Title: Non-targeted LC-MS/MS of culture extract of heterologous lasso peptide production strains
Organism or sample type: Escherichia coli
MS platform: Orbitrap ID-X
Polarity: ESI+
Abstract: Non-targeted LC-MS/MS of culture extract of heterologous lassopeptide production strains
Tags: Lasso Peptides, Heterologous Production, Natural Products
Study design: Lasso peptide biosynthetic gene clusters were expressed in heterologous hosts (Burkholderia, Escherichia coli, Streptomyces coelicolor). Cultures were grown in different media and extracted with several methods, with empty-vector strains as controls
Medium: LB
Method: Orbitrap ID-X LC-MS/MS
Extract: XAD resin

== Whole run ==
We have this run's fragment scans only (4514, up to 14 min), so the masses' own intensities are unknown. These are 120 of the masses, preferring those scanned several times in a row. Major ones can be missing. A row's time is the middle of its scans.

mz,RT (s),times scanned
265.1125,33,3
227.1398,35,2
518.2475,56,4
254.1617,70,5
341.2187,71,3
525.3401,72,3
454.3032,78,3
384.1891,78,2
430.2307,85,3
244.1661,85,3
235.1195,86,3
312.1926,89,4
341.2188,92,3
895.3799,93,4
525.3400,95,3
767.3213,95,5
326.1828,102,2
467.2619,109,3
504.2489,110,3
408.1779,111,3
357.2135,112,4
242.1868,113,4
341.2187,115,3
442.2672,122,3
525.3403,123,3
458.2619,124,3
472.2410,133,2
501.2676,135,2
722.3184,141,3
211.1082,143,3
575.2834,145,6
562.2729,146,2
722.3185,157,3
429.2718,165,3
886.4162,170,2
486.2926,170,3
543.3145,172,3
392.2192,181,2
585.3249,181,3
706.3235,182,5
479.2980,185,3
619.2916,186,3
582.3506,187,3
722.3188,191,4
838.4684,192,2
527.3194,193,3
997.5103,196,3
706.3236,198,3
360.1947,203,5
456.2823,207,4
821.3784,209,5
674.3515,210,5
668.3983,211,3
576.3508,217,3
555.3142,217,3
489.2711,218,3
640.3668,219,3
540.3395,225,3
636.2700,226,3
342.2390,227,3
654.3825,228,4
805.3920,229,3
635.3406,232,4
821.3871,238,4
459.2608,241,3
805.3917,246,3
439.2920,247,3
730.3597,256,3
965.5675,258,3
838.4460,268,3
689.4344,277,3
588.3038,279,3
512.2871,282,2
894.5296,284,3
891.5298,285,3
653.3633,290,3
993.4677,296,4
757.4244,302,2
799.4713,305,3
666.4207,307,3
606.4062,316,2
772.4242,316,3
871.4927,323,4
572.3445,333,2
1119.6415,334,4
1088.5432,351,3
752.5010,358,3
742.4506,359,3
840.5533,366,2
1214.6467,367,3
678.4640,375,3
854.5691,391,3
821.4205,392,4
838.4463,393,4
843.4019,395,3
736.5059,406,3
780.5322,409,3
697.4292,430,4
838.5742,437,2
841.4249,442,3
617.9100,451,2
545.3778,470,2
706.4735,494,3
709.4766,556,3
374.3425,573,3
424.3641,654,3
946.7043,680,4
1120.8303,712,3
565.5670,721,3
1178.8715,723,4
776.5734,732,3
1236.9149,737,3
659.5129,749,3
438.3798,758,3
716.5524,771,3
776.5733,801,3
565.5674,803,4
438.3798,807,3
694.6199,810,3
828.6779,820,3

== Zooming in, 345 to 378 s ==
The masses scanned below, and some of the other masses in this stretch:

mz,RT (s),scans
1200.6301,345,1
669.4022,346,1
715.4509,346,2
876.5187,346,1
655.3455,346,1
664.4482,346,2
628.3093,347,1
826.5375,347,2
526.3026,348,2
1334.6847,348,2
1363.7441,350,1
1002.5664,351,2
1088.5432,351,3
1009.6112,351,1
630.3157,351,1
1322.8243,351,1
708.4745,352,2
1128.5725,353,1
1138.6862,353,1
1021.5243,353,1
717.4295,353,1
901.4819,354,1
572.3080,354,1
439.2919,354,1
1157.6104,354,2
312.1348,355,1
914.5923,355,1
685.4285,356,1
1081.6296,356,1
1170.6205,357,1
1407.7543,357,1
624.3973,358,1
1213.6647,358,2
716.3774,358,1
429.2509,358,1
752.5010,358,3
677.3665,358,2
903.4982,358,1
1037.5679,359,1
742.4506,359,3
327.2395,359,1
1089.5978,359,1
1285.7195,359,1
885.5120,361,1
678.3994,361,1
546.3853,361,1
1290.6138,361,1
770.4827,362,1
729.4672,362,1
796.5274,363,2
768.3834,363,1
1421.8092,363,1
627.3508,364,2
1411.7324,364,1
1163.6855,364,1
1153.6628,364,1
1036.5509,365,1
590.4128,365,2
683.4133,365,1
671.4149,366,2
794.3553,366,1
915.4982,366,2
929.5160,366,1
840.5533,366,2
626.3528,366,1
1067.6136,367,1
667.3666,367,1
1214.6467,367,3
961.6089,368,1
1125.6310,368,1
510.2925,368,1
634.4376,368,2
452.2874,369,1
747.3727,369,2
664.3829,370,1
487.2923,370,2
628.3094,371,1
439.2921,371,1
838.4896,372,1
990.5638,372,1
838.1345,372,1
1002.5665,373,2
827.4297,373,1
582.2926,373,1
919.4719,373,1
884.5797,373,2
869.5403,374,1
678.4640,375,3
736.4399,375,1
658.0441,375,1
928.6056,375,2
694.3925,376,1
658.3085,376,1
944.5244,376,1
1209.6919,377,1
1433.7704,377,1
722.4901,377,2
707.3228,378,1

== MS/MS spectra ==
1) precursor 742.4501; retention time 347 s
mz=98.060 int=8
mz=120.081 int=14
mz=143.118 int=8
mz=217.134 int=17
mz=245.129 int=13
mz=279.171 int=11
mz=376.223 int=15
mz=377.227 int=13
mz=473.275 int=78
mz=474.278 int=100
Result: C38H60N7O8+; most likely C38H59N7O8 as [M+H]+. No structure assigned. This scan alone may not settle the call. Confidence 0.77.
Possible structures for C38H59N7O8 [M+H]+ (probability): CCC(C)C(NC(=O)C1CCCN1C(=O)C(Cc1ccccc1)NC(=O)C1CCCN1C(=O)CN)C(=O)NC(CC(C)C)C(=O)NC(C(=O)O)C(C)C: 14%; CCC(C)C(NC(=O)C(NC(=O)C1CCCN1C(=O)C(Cc1ccccc1)NC(=O)C1CCCN1C(=O)CN)C(C)CC)C(=O)NC(C(=O)O)C(C)C: 14%; something else: 72%
Assigned peaks: 377.227 = C29H29+; 279.171 = C15H23N2O3+; 245.129 = C14H17N2O2+; 217.134 = C13H17N2O+; 143.118 = C7H15N2O+; 120.081 = C8H10N+; 98.060 = C5H8NO+

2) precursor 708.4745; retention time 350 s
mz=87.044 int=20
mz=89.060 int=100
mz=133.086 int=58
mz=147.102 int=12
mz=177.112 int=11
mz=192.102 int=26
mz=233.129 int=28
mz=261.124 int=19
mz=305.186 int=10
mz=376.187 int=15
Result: Best ion formula, uncertain: C32H70NO15+. Confidence 0.86. Likely class: Organooxygen compounds. This scan alone may not settle the call.
Assigned peaks: 376.187 = C21H28O6+•; 192.102 = C11H14NO2+; 177.112 = C8H17O4+; 147.102 = C7H15O3+; 133.086 = C6H13O3+; 89.060 = C4H9O2+; 87.044 = C4H7O2+

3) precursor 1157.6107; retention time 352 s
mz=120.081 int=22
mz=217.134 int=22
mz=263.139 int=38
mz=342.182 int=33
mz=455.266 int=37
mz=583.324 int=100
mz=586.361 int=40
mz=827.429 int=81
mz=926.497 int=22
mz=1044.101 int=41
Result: Fragments with one fitting formula: 120.081 C8H10N+. Often a marker: 120.081 (phenylalanine immonium); isomers are possible.

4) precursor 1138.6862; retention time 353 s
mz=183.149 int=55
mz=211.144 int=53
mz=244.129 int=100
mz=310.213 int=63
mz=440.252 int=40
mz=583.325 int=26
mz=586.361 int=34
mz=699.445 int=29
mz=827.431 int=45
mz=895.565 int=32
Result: Unassigned.

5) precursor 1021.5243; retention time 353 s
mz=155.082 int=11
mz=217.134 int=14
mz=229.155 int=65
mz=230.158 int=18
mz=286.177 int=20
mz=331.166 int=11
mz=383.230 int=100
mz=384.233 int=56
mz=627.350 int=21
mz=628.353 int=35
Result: Fragments with one fitting formula: 155.082 C7H11N2O2+.

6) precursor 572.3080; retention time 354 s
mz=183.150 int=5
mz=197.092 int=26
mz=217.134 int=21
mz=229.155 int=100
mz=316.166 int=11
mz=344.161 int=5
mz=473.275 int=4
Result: C29H42N5O7+; most likely C29H41N5O7 as [M+H]+. No structure assigned. Confidence 0.97.
Assigned peaks: 344.161 = C18H22N3O4+; 316.166 = C17H22N3O3+; 229.155 = C11H21N2O3+; 217.134 = C13H17N2O+; 197.092 = C9H13N2O3+; 183.150 = C10H19N2O+

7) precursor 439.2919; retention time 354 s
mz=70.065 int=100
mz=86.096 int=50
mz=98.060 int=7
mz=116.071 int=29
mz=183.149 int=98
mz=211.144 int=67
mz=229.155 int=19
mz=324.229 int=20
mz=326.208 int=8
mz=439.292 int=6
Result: C22H39N4O5+; most likely C22H38N4O5 as [M+H]+. No structure assigned. Confidence 0.98.
Possible structures for C22H38N4O5 [M+H]+ (probability): CC(C)CC(N)C(=O)N1CCCC1C(=O)N1CCCC1C(=O)NC(CC(C)C)C(=O)O: 4%; CCC(C)C(NC(=O)C1CCCN1C(=O)C1CCCN1C(=O)C(N)CC(C)C)C(=O)O (in silico): 4%; CCC(C)C(N)C(=O)N1CCCC1C(=O)N1CCCC1C(=O)NC(C(=O)O)C(C)CC (in silico): 3%; CCC(C)C(N)C(=O)N1CCCC1C(=O)N1CCCC1C(=O)NC(CC(C)C)C(=O)O (in silico): 3%; something else: 86%
Assigned peaks: 439.292 = C22H39N4O5+ (precursor); 326.208 = C16H28N3O4+; 324.229 = C17H30N3O3+; 229.155 = C11H21N2O3+; 211.144 = C11H19N2O2+; 183.149 = C10H19N2O+; 116.071 = C5H10NO2+; 98.060 = C5H8NO+; 86.096 = C5H12N+; 70.065 = C4H8N+

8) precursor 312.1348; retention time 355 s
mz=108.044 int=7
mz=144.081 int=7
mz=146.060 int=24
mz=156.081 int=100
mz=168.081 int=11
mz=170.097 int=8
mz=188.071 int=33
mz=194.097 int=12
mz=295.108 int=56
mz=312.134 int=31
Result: Ion formula C17H18N3O3+; adduct and structure open. Confidence 0.99.
Assigned peaks: 312.134 = C17H18N3O3+ (precursor); 295.108 = C17H15N2O3+; 194.097 = C14H12N+; 188.071 = C11H10NO2+; 170.097 = C12H12N+; 168.081 = C12H10N+; 156.081 = C11H10N+; 146.060 = C9H8NO+; 144.081 = C10H10N+; 108.044 = C6H6NO+

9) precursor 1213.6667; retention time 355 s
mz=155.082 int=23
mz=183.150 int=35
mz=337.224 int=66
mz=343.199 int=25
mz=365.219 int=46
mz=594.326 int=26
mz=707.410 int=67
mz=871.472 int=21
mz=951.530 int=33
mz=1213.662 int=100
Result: Tentatively CCC(C)C(NC(=O)C1CCCN1C(=O)CNC(=O)C1CCCN1C(=O)C(Cc1ccccc1)NC(=O)C1CCCN1C(=O)C(Cc1ccc(O)cc1)NC(=O)C(NC(=O)C(N)CC(C)C)C(C)C)C(=O)N1CCCC1C(=O)NC(CC(N)=O)C(=O)O or a related isomer (C61H88N12O14, [M+H]+). Confidence 0.51.
Assigned peaks: 1213.662 = C61H89N12O14+ (precursor); 337.224 = C17H29N4O3+; 183.150 = C10H19N2O+; 155.082 = C7H11N2O2+

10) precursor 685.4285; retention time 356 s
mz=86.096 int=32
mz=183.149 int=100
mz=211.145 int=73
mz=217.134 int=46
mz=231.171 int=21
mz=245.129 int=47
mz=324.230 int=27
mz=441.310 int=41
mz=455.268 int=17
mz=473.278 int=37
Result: C36H57N6O7+; most likely C36H56N6O7 as [M+H]+. No structure assigned. Confidence 0.95. Likely class: Polypeptides.
Assigned peaks: 455.268 = C27H37NO5+•; 245.129 = C14H17N2O2+; 231.171 = C11H23N2O3+; 217.134 = C13H17N2O+; 211.145 = C11H19N2O2+; 183.149 = C10H19N2O+; 86.096 = C5H12N+

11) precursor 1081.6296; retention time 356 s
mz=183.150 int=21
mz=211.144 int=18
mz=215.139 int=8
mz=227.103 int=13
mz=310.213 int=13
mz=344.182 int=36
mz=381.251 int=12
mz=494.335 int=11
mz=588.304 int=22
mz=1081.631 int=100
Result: Not annotated.

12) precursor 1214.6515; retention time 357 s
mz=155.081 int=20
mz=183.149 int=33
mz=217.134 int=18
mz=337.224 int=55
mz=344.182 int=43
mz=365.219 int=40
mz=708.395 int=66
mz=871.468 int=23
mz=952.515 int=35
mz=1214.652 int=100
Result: Fragments with one fitting formula: 155.081 C7H11N2O2+.

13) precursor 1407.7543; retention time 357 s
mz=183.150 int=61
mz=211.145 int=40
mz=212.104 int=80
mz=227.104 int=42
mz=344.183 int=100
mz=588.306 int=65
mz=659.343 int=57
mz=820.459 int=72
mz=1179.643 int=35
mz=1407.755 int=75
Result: Unassigned.

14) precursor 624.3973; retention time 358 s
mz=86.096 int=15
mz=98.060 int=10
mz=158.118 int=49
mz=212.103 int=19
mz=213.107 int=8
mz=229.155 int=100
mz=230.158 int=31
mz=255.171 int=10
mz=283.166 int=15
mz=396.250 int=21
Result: Best ion formula, uncertain: C31H54N5O8+. Confidence 0.76.
Assigned peaks: 396.250 = C20H34N3O5+; 283.166 = C14H23N2O4+; 255.171 = C13H23N2O3+; 229.155 = C11H21N2O3+; 212.103 = C9H14N3O3+; 158.118 = C8H16NO2+; 98.060 = C5H8NO+; 86.096 = C5H12N+

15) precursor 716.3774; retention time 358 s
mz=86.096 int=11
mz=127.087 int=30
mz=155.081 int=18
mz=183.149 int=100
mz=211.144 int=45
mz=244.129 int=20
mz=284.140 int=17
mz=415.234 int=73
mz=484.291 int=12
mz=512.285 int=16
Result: Fragments with one fitting formula: 155.081 C7H11N2O2+, 127.087 C6H11N2O+, 86.096 C5H12N+. Candidate ion formulas, none certain: C37H54N3O11+, score 0.11.

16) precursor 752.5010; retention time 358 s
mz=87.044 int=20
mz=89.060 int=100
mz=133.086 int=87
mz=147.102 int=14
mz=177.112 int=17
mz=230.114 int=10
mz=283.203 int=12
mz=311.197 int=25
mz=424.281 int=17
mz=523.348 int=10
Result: C34H74NO16+; most likely C34H70O16 as [M+NH4]+. No structure assigned. Confidence 0.79.
Assigned peaks: 177.112 = C8H17O4+; 147.102 = C7H15O3+; 133.086 = C6H13O3+; 89.060 = C4H9O2+; 87.044 = C4H7O2+

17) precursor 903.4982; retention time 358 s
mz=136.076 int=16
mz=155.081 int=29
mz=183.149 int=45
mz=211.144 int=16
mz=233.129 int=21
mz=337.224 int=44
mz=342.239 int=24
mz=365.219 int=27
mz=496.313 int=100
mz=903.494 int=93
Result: C47H67N8O10+; most likely C47H66N8O10 as [M+H]+. No structure assigned. Confidence 0.93.
Possible structures for C47H66N8O10 [M+H]+ (probability): CCC(C)C(NC(=O)C1CCCN1C(=O)CNC(=O)C1CCCN1C(=O)C(Cc1ccccc1)NC(=O)C1CCCN1C(=O)C(N)Cc1ccc(O)cc1)C(=O)NC(CC(C)C)C(=O)O (in silico): 9%; CC(C)CC(NC(=O)C(CC(C)C)NC(=O)C1CCCN1C(=O)CNC(=O)C1CCCN1C(=O)C(Cc1ccccc1)NC(=O)C1CCCN1C(=O)C(N)Cc1ccc(O)cc1)C(=O)O (in silico): 4%; something else: 87%
Assigned peaks: 903.494 = C47H67N8O10+ (precursor); 233.129 = C13H17N2O2+; 211.144 = C11H19N2O2+; 183.149 = C10H19N2O+; 155.081 = C7H11N2O2+; 136.076 = C8H10NO+

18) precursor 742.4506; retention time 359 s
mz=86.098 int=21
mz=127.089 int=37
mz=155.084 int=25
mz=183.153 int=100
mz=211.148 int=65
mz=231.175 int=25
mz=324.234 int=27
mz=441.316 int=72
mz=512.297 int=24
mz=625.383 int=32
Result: Ion formula C38H60N7O8+; adduct and structure open. Confidence 0.96.
Assigned peaks: 324.234 = C11H30N7O4+; 231.175 = C16H23O+; 211.148 = C16H19+

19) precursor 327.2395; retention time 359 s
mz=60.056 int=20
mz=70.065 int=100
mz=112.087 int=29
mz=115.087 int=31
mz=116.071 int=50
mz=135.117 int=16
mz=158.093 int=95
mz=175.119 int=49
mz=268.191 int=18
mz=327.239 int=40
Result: C16H31N4O3+; most likely C16H30N4O3 as [M+H]+. No structure assigned. Confidence 0.95.
Assigned peaks: 327.239 = C16H31N4O3+ (precursor); 268.191 = C15H26NO3+; 175.119 = C6H15N4O2+; 158.093 = C6H12N3O2+; 135.117 = C10H15+; 116.071 = C5H10NO2+; 115.087 = C5H11N2O+; 112.087 = C5H10N3+; 70.065 = C4H8N+

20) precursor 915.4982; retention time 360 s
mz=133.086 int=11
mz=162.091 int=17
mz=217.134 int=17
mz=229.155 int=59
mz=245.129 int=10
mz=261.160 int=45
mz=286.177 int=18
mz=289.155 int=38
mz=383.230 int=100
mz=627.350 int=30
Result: C48H67N8O10+; most likely C48H66N8O10 as [M+H]+. No structure assigned. Confidence 0.73.
Assigned peaks: 289.155 = C16H21N2O3+; 261.160 = C15H21N2O2+; 245.129 = C14H17N2O2+; 229.155 = C11H21N2O3+; 217.134 = C13H17N2O+; 162.091 = C10H12NO+

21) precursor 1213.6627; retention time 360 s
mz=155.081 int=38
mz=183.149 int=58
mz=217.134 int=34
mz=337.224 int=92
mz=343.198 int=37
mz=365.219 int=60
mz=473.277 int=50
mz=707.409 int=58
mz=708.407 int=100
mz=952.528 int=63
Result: Tentatively CCC(C)C(NC(=O)C1CCCN1C(=O)CNC(=O)C1CCCN1C(=O)C(Cc1ccccc1)NC(=O)C1CCCN1C(=O)C(Cc1ccc(O)cc1)NC(=O)C(NC(=O)C(N)CC(C)C)C(C)C)C(=O)N1CCCC1C(=O)NC(CC(N)=O)C(=O)O or a related isomer (C61H88N12O14, [M+H]+). Confidence 0.51.
Assigned peaks: 337.224 = C17H29N4O3+; 217.134 = C13H17N2O+; 183.149 = C10H19N2O+; 155.081 = C7H11N2O2+

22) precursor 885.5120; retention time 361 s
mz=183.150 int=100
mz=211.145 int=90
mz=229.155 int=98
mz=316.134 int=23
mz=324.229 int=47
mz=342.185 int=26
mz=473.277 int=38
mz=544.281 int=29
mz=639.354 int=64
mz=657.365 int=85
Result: Unassigned.

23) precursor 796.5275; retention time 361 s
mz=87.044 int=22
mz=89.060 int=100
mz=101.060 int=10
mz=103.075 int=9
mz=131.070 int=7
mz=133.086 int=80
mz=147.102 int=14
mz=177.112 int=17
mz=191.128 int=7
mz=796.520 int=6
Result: C36H78NO17+; most likely C36H74O17 as [M+NH4]+. No structure assigned. Confidence 0.77. Likely class: Organooxygen compounds.
Assigned peaks: 796.520 = C36H78NO17+ (precursor); 191.128 = C9H19O4+; 177.112 = C8H17O4+; 147.102 = C7H15O3+; 133.086 = C6H13O3+; 131.070 = C6H11O3+; 103.075 = C5H11O2+; 101.060 = C5H9O2+; 89.060 = C4H9O2+; 87.044 = C4H7O2+

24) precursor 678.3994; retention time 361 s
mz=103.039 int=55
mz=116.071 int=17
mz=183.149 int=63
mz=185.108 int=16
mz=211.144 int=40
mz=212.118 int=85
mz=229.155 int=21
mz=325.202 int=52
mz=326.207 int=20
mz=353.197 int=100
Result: Fragments with one fitting formula: 116.071 C5H10NO2+, 103.039 C4H7O3+.

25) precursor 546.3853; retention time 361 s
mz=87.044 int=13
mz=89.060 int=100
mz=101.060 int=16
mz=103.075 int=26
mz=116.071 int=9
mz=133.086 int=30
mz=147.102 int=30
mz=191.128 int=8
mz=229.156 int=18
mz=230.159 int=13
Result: C25H56NO11+; most likely C25H52O11 as [M+NH4]+. No structure assigned. Confidence 0.92.
Assigned peaks: 191.128 = C9H19O4+; 147.102 = C7H15O3+; 133.086 = C6H13O3+; 103.075 = C5H11O2+; 101.060 = C5H9O2+; 89.060 = C4H9O2+; 87.044 = C4H7O2+

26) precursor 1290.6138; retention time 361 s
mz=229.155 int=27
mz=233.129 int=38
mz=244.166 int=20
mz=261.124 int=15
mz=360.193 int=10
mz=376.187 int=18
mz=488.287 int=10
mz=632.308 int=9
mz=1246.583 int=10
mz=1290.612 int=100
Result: Unknown.

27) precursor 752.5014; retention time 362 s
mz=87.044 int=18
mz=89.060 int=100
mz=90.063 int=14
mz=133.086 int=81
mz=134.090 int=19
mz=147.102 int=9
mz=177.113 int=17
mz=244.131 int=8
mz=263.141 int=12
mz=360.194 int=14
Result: C34H74NO16+; most likely C34H70O16 as [M+NH4]+. No structure assigned. Confidence 0.79.
Assigned peaks: 360.194 = C21H28O5+•; 177.113 = C8H17O4+; 147.102 = C7H15O3+; 133.086 = C6H13O3+; 89.060 = C4H9O2+; 87.044 = C4H7O2+

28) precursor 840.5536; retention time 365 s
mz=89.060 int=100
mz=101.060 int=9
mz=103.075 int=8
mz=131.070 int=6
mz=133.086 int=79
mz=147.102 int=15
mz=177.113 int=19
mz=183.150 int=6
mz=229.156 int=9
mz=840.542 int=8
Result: Best ion formula, uncertain: C38H82NO18+. Confidence 0.57.
Assigned peaks: 177.113 = C8H17O4+; 147.102 = C7H15O3+; 133.086 = C6H13O3+; 131.070 = C6H11O3+; 103.075 = C5H11O2+; 101.060 = C5H9O2+; 89.060 = C4H9O2+

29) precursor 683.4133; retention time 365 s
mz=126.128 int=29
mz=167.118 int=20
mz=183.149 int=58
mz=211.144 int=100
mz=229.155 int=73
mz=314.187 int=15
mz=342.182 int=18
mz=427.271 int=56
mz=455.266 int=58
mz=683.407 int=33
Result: C36H55N6O7+; most likely C36H54N6O7 as [M+H]+. No structure assigned. Confidence 0.98.
Assigned peaks: 683.407 = C36H55N6O7+ (precursor); 455.266 = C25H35N4O4+; 342.182 = C19H24N3O3+; 314.187 = C18H24N3O2+; 229.155 = C11H21N2O3+; 211.144 = C11H19N2O2+; 183.149 = C10H19N2O+; 167.118 = C9H15N2O+; 126.128 = C8H16N+

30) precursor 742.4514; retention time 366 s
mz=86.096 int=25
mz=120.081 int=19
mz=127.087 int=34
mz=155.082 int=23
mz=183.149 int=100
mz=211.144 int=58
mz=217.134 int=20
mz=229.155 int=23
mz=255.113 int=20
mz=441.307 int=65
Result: Tentatively CCC(C)C(NC(=O)C1CCCN1C(=O)C(Cc1ccccc1)NC(=O)C1CCCN1C(=O)CN)C(=O)NC(CC(C)C)C(=O)NC(C(=O)O)C(C)C or a related isomer (C38H59N7O8, [M+H]+). Confidence 0.51.
Possible structures for C38H59N7O8 [M+H]+ (probability): CCC(C)C(NC(=O)C1CCCN1C(=O)C(Cc1ccccc1)NC(=O)C1CCCN1C(=O)CN)C(=O)NC(CC(C)C)C(=O)NC(C(=O)O)C(C)C: 19%; CCC(C)C(NC(=O)C(NC(=O)C1CCCN1C(=O)C(Cc1ccccc1)NC(=O)C1CCCN1C(=O)CN)C(C)CC)C(=O)NC(C(=O)O)C(C)C: 19%; something else: 62%
Assigned peaks: 441.307 = C22H41N4O5+; 255.113 = C15H15N2O2+; 229.155 = C11H21N2O3+; 217.134 = C13H17N2O+; 211.144 = C11H19N2O2+; 183.149 = C10H19N2O+; 155.082 = C7H11N2O2+; 127.087 = C6H11N2O+; 120.081 = C8H10N+; 86.096 = C5H12N+

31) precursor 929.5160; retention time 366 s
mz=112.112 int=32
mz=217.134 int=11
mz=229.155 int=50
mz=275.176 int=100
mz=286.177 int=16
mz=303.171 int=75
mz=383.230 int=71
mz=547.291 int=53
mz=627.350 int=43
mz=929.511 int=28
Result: C49H69N8O10+; most likely C49H68N8O10 as [M+H]+. No structure assigned. Confidence 0.98.
Assigned peaks: 929.511 = C49H69N8O10+ (precursor); 303.171 = C17H23N2O3+; 275.176 = C16H23N2O2+; 229.155 = C11H21N2O3+; 217.134 = C13H17N2O+; 112.112 = C7H14N+

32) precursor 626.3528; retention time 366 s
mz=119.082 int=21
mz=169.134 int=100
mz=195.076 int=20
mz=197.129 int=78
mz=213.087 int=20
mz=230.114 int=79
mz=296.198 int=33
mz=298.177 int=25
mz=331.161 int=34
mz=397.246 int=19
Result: C28H48N7O9+; most likely C28H47N7O9 as [M+H]+. No structure assigned. Confidence 0.98.
Assigned peaks: 331.161 = C13H23N4O6+; 296.198 = C15H26N3O3+; 230.114 = C9H16N3O4+; 213.087 = C9H13N2O4+; 197.129 = C10H17N2O2+; 195.076 = C9H11N2O3+; 169.134 = C9H17N2O+; 119.082 = C4H11N2O2+

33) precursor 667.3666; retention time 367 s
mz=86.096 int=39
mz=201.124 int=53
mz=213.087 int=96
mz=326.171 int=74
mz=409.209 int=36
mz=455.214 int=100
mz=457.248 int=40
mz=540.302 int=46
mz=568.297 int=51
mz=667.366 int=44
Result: C31H51N6O10+; most likely C31H50N6O10 as [M+H]+. No structure assigned. Confidence 0.99.
Assigned peaks: 667.366 = C31H51N6O10+ (precursor); 568.297 = C26H42N5O9+; 540.302 = C25H42N5O8+; 457.248 = C29H33N2O3+; 455.214 = C20H31N4O8+; 409.209 = C19H29N4O6+; 326.171 = C15H24N3O5+; 213.087 = C9H13N2O4+; 201.124 = C9H17N2O3+; 86.096 = C5H12N+

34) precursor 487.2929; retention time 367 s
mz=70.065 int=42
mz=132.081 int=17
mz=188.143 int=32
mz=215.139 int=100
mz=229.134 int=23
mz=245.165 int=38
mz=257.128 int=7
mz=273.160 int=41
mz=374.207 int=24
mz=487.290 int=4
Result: C26H39N4O5+; most likely C26H38N4O5 as [M+H]+. No structure assigned. Confidence 0.78.
Assigned peaks: 487.290 = C26H39N4O5+ (precursor); 374.207 = C20H28N3O4+; 273.160 = C16H21N2O2+; 257.128 = C15H17N2O2+; 245.165 = C15H21N2O+; 229.134 = C14H17N2O+; 215.139 = C10H19N2O3+; 188.143 = C13H18N+; 132.081 = C9H10N+; 70.065 = C4H8N+

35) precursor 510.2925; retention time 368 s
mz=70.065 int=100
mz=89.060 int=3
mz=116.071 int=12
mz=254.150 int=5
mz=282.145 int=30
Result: C24H40N5O7+; most likely C24H39N5O7 as [M+H]+. No structure assigned. Confidence 0.98.
Possible structures for C24H39N5O7 [M+H]+ (probability): CCC(C)C(NC(=O)C1CCCN1C(=O)C(CO)NC(=O)C1CCCN1)C(=O)N1CCCC1C(=O)O (in silico): 16%; CCC(C)C(NC(=O)C1CCCN1C(=O)C1CCCN1C(=O)C(N)CO)C(=O)N1CCCC1C(=O)O (in silico): 5%; something else: 79%
Assigned peaks: 282.145 = C13H20N3O4+; 254.150 = C12H20N3O3+; 116.071 = C5H10NO2+; 70.065 = C4H8N+

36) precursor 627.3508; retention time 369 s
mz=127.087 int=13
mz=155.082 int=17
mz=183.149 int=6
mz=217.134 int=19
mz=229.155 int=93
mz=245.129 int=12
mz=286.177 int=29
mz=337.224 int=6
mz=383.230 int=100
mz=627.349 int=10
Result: Likely Isoleucine, L-prolyl-phenylalanyl-prolylglycyl-prolyl-, CCC(C)C(NC(=O)C1CCCN1C(=O)CNC(=O)C1CCCN1C(=O)C(Cc1ccccc1)NC(=O)C1CCCN1)C(=O)O or a close isomer (C32H46N6O7, [M+H]+). Confidence 0.72. Likely class: Polypeptides.
Assigned peaks: 627.349 = C32H47N6O7+ (precursor); 383.230 = C18H31N4O5+; 286.177 = C13H24N3O4+; 245.129 = C14H17N2O2+; 229.155 = C11H21N2O3+; 217.134 = C13H17N2O+; 183.149 = C10H19N2O+; 155.082 = C7H11N2O2+; 127.087 = C6H11N2O+

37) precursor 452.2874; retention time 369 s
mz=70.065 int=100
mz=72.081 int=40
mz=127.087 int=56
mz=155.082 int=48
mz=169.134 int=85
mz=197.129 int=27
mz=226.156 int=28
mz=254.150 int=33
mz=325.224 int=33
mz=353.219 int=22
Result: C22H38N5O5+; most likely C22H37N5O5 as [M+H]+. No structure assigned. Confidence 0.77.
Possible structures for C22H37N5O5 [M+H]+ (probability): CC(C)C1NC(=O)C(C(C)C)NC(=O)C(C(C)C)NC(=O)C2CCCN2C(=O)CNC1=O (in silico): 5%; CCC1NC(=O)C(C(C)CC)NC(=O)C(C(C)C)NC(=O)C2CCCN2C(=O)CNC1=O (in silico): 3%; CCC1NC(=O)C(CC(C)C)NC(=O)C(C(C)C)NC(=O)C2CCCN2C(=O)CNC1=O (in silico): 3%; something else: 89%
Assigned peaks: 353.219 = C17H29N4O4+; 325.224 = C16H29N4O3+; 254.150 = C12H20N3O3+; 226.156 = C11H20N3O2+; 197.129 = C10H17N2O2+; 169.134 = C9H17N2O+; 155.082 = C7H11N2O2+; 127.087 = C6H11N2O+; 72.081 = C4H10N+; 70.065 = C4H8N+

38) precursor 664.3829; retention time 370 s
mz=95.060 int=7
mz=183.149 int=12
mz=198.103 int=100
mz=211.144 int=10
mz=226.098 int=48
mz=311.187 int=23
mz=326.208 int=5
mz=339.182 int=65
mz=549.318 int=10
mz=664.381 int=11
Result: C35H50N7O6+; most likely C35H49N7O6 as [M+H]+. No structure assigned. Confidence 0.98. Likely class: Carboxylic acids and derivatives.
Assigned peaks: 664.381 = C35H50N7O6+ (precursor); 549.318 = C30H41N6O4+; 311.187 = C18H23N4O+; 226.098 = C13H12N3O+; 211.144 = C11H19N2O2+; 198.103 = C12H12N3+; 183.149 = C10H19N2O+; 95.060 = C5H7N2+

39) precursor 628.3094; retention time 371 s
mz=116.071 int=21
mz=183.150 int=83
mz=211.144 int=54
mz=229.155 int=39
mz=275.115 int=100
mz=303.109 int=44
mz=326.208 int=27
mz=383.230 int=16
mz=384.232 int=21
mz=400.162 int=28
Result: Fragments with one fitting formula: 116.071 C5H10NO2+.

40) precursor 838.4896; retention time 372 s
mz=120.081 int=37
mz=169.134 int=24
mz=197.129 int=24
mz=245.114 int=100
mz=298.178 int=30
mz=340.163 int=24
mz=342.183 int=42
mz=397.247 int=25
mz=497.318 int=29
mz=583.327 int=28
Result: Fragments with one fitting formula: 169.134 C9H17N2O+, 120.081 C8H10N+. Often a marker: 120.081 (phenylalanine immonium); isomers are possible.

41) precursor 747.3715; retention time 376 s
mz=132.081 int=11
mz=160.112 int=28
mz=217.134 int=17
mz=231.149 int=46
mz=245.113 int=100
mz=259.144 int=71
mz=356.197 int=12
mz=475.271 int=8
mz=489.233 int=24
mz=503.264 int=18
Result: Fragments with one fitting formula: 160.112 C11H14N+, 132.081 C9H10N+.

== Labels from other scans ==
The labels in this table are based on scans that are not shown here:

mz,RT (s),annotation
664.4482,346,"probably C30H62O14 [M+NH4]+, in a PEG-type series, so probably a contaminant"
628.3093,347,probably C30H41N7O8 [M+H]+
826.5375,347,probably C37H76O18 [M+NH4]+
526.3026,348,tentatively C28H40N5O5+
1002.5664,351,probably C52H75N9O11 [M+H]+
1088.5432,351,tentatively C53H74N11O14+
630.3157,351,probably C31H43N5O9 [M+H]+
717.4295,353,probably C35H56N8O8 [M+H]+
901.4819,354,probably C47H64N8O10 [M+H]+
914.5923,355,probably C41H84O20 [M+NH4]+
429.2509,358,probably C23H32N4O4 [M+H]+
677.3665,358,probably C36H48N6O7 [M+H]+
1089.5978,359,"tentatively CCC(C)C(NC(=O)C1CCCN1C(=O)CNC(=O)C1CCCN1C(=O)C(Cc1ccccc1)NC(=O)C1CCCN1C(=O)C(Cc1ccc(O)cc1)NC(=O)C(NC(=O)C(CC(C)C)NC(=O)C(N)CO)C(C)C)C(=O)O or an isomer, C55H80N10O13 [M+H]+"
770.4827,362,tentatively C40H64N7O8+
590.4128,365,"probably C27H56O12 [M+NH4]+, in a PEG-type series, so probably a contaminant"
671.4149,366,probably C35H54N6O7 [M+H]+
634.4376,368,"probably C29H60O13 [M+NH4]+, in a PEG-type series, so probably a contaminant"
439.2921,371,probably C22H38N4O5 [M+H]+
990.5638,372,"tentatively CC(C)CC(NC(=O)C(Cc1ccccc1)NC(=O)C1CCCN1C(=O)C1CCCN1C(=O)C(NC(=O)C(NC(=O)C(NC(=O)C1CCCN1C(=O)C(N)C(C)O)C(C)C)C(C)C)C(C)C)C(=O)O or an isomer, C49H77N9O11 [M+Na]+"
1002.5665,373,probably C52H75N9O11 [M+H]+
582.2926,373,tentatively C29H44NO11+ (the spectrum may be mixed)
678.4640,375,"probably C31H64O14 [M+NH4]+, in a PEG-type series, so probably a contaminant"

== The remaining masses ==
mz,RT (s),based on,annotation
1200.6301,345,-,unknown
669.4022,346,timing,"probably [M+Na]+ of the molecule that gives 664.4482 (C30H62O14), in a PEG-type series, so probably a contaminant"
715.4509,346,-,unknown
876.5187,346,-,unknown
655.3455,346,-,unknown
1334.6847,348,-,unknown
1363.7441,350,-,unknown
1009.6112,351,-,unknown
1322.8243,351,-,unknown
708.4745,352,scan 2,"tentatively C32H70NO15+, in a PEG-type series, so probably a contaminant"
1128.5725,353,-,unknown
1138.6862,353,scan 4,unknown
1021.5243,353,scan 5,unknown
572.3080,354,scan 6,probably C29H41N5O7 [M+H]+
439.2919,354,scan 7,probably C22H38N4O5 [M+H]+
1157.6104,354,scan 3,unknown
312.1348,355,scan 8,C17H18N3O3+
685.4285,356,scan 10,probably C36H56N6O7 [M+H]+
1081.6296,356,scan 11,unknown
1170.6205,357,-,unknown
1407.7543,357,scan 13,unknown
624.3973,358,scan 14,tentatively C31H54N5O8+
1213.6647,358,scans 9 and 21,"tentatively CCC(C)C(NC(=O)C1CCCN1C(=O)CNC(=O)C1CCCN1C(=O)C(Cc1ccccc1)NC(=O)C1CCCN1C(=O)C(Cc1ccc(O)cc1)NC(=O)C(NC(=O)C(N)CC(C)C)C(C)C)C(=O)N1CCCC1C(=O)NC(CC(N)=O)C(=O)O or an isomer, C61H88N12O14 [M+H]+"
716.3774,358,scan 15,unknown
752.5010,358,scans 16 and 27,"probably C34H70O16 [M+NH4]+, in a PEG-type series, so probably a contaminant"
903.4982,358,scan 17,probably C47H66N8O10 [M+H]+
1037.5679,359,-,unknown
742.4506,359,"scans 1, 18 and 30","tentatively CCC(C)C(NC(=O)C1CCCN1C(=O)C(Cc1ccccc1)NC(=O)C1CCCN1C(=O)CN)C(=O)NC(CC(C)C)C(=O)NC(C(=O)O)C(C)C or an isomer, C38H59N7O8 [M+H]+"
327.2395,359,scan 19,probably C16H30N4O3 [M+H]+
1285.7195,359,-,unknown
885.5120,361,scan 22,unknown
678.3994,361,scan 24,unknown
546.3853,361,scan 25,"probably C25H52O11 [M+NH4]+, in a PEG-type series, so probably a contaminant"
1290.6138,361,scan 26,unknown
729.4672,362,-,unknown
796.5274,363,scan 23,"probably C36H74O17 [M+NH4]+, in a PEG-type series, so probably a contaminant"
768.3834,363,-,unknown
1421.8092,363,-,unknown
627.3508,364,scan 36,"likely Isoleucine, L-prolyl-phenylalanyl-prolylglycyl-prolyl- or an isomer, C32H46N6O7 [M+H]+"
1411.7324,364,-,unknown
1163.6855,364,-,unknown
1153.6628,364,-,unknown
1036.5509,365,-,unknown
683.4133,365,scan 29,probably C36H54N6O7 [M+H]+
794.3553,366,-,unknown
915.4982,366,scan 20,probably C48H66N8O10 [M+H]+
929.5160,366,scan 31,probably C49H68N8O10 [M+H]+
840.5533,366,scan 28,"tentatively C38H82NO18+, in a PEG-type series, so probably a contaminant"
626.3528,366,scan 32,probably C28H47N7O9 [M+H]+
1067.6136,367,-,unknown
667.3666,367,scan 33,probably C31H50N6O10 [M+H]+
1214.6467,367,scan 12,unknown
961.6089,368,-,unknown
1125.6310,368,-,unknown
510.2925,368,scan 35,probably C24H39N5O7 [M+H]+
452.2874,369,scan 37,probably C22H37N5O5 [M+H]+
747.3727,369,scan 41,unknown
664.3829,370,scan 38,probably C35H49N7O6 [M+H]+
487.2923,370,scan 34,probably C26H38N4O5 [M+H]+
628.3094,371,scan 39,unknown
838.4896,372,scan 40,unknown
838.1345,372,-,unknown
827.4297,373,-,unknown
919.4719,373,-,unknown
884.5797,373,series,"probably a PEG-type polymer or detergent, one of a series 44.026 Da apart in neutral mass"
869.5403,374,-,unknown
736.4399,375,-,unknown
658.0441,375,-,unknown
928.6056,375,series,"probably a PEG-type polymer or detergent, one of a series 44.026 Da apart in neutral mass"
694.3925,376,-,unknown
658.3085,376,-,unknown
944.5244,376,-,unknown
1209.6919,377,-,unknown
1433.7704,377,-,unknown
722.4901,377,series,"probably a PEG-type polymer or detergent, one of a series 44.026 Da apart in neutral mass"
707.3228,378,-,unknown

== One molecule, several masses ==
- At 346 s, 2 masses probably come from one molecule, C30H62O14, in a PEG-type series, so probably a contaminant: 664.4482 [M+NH4]+ and 669.4022 [M+Na]+.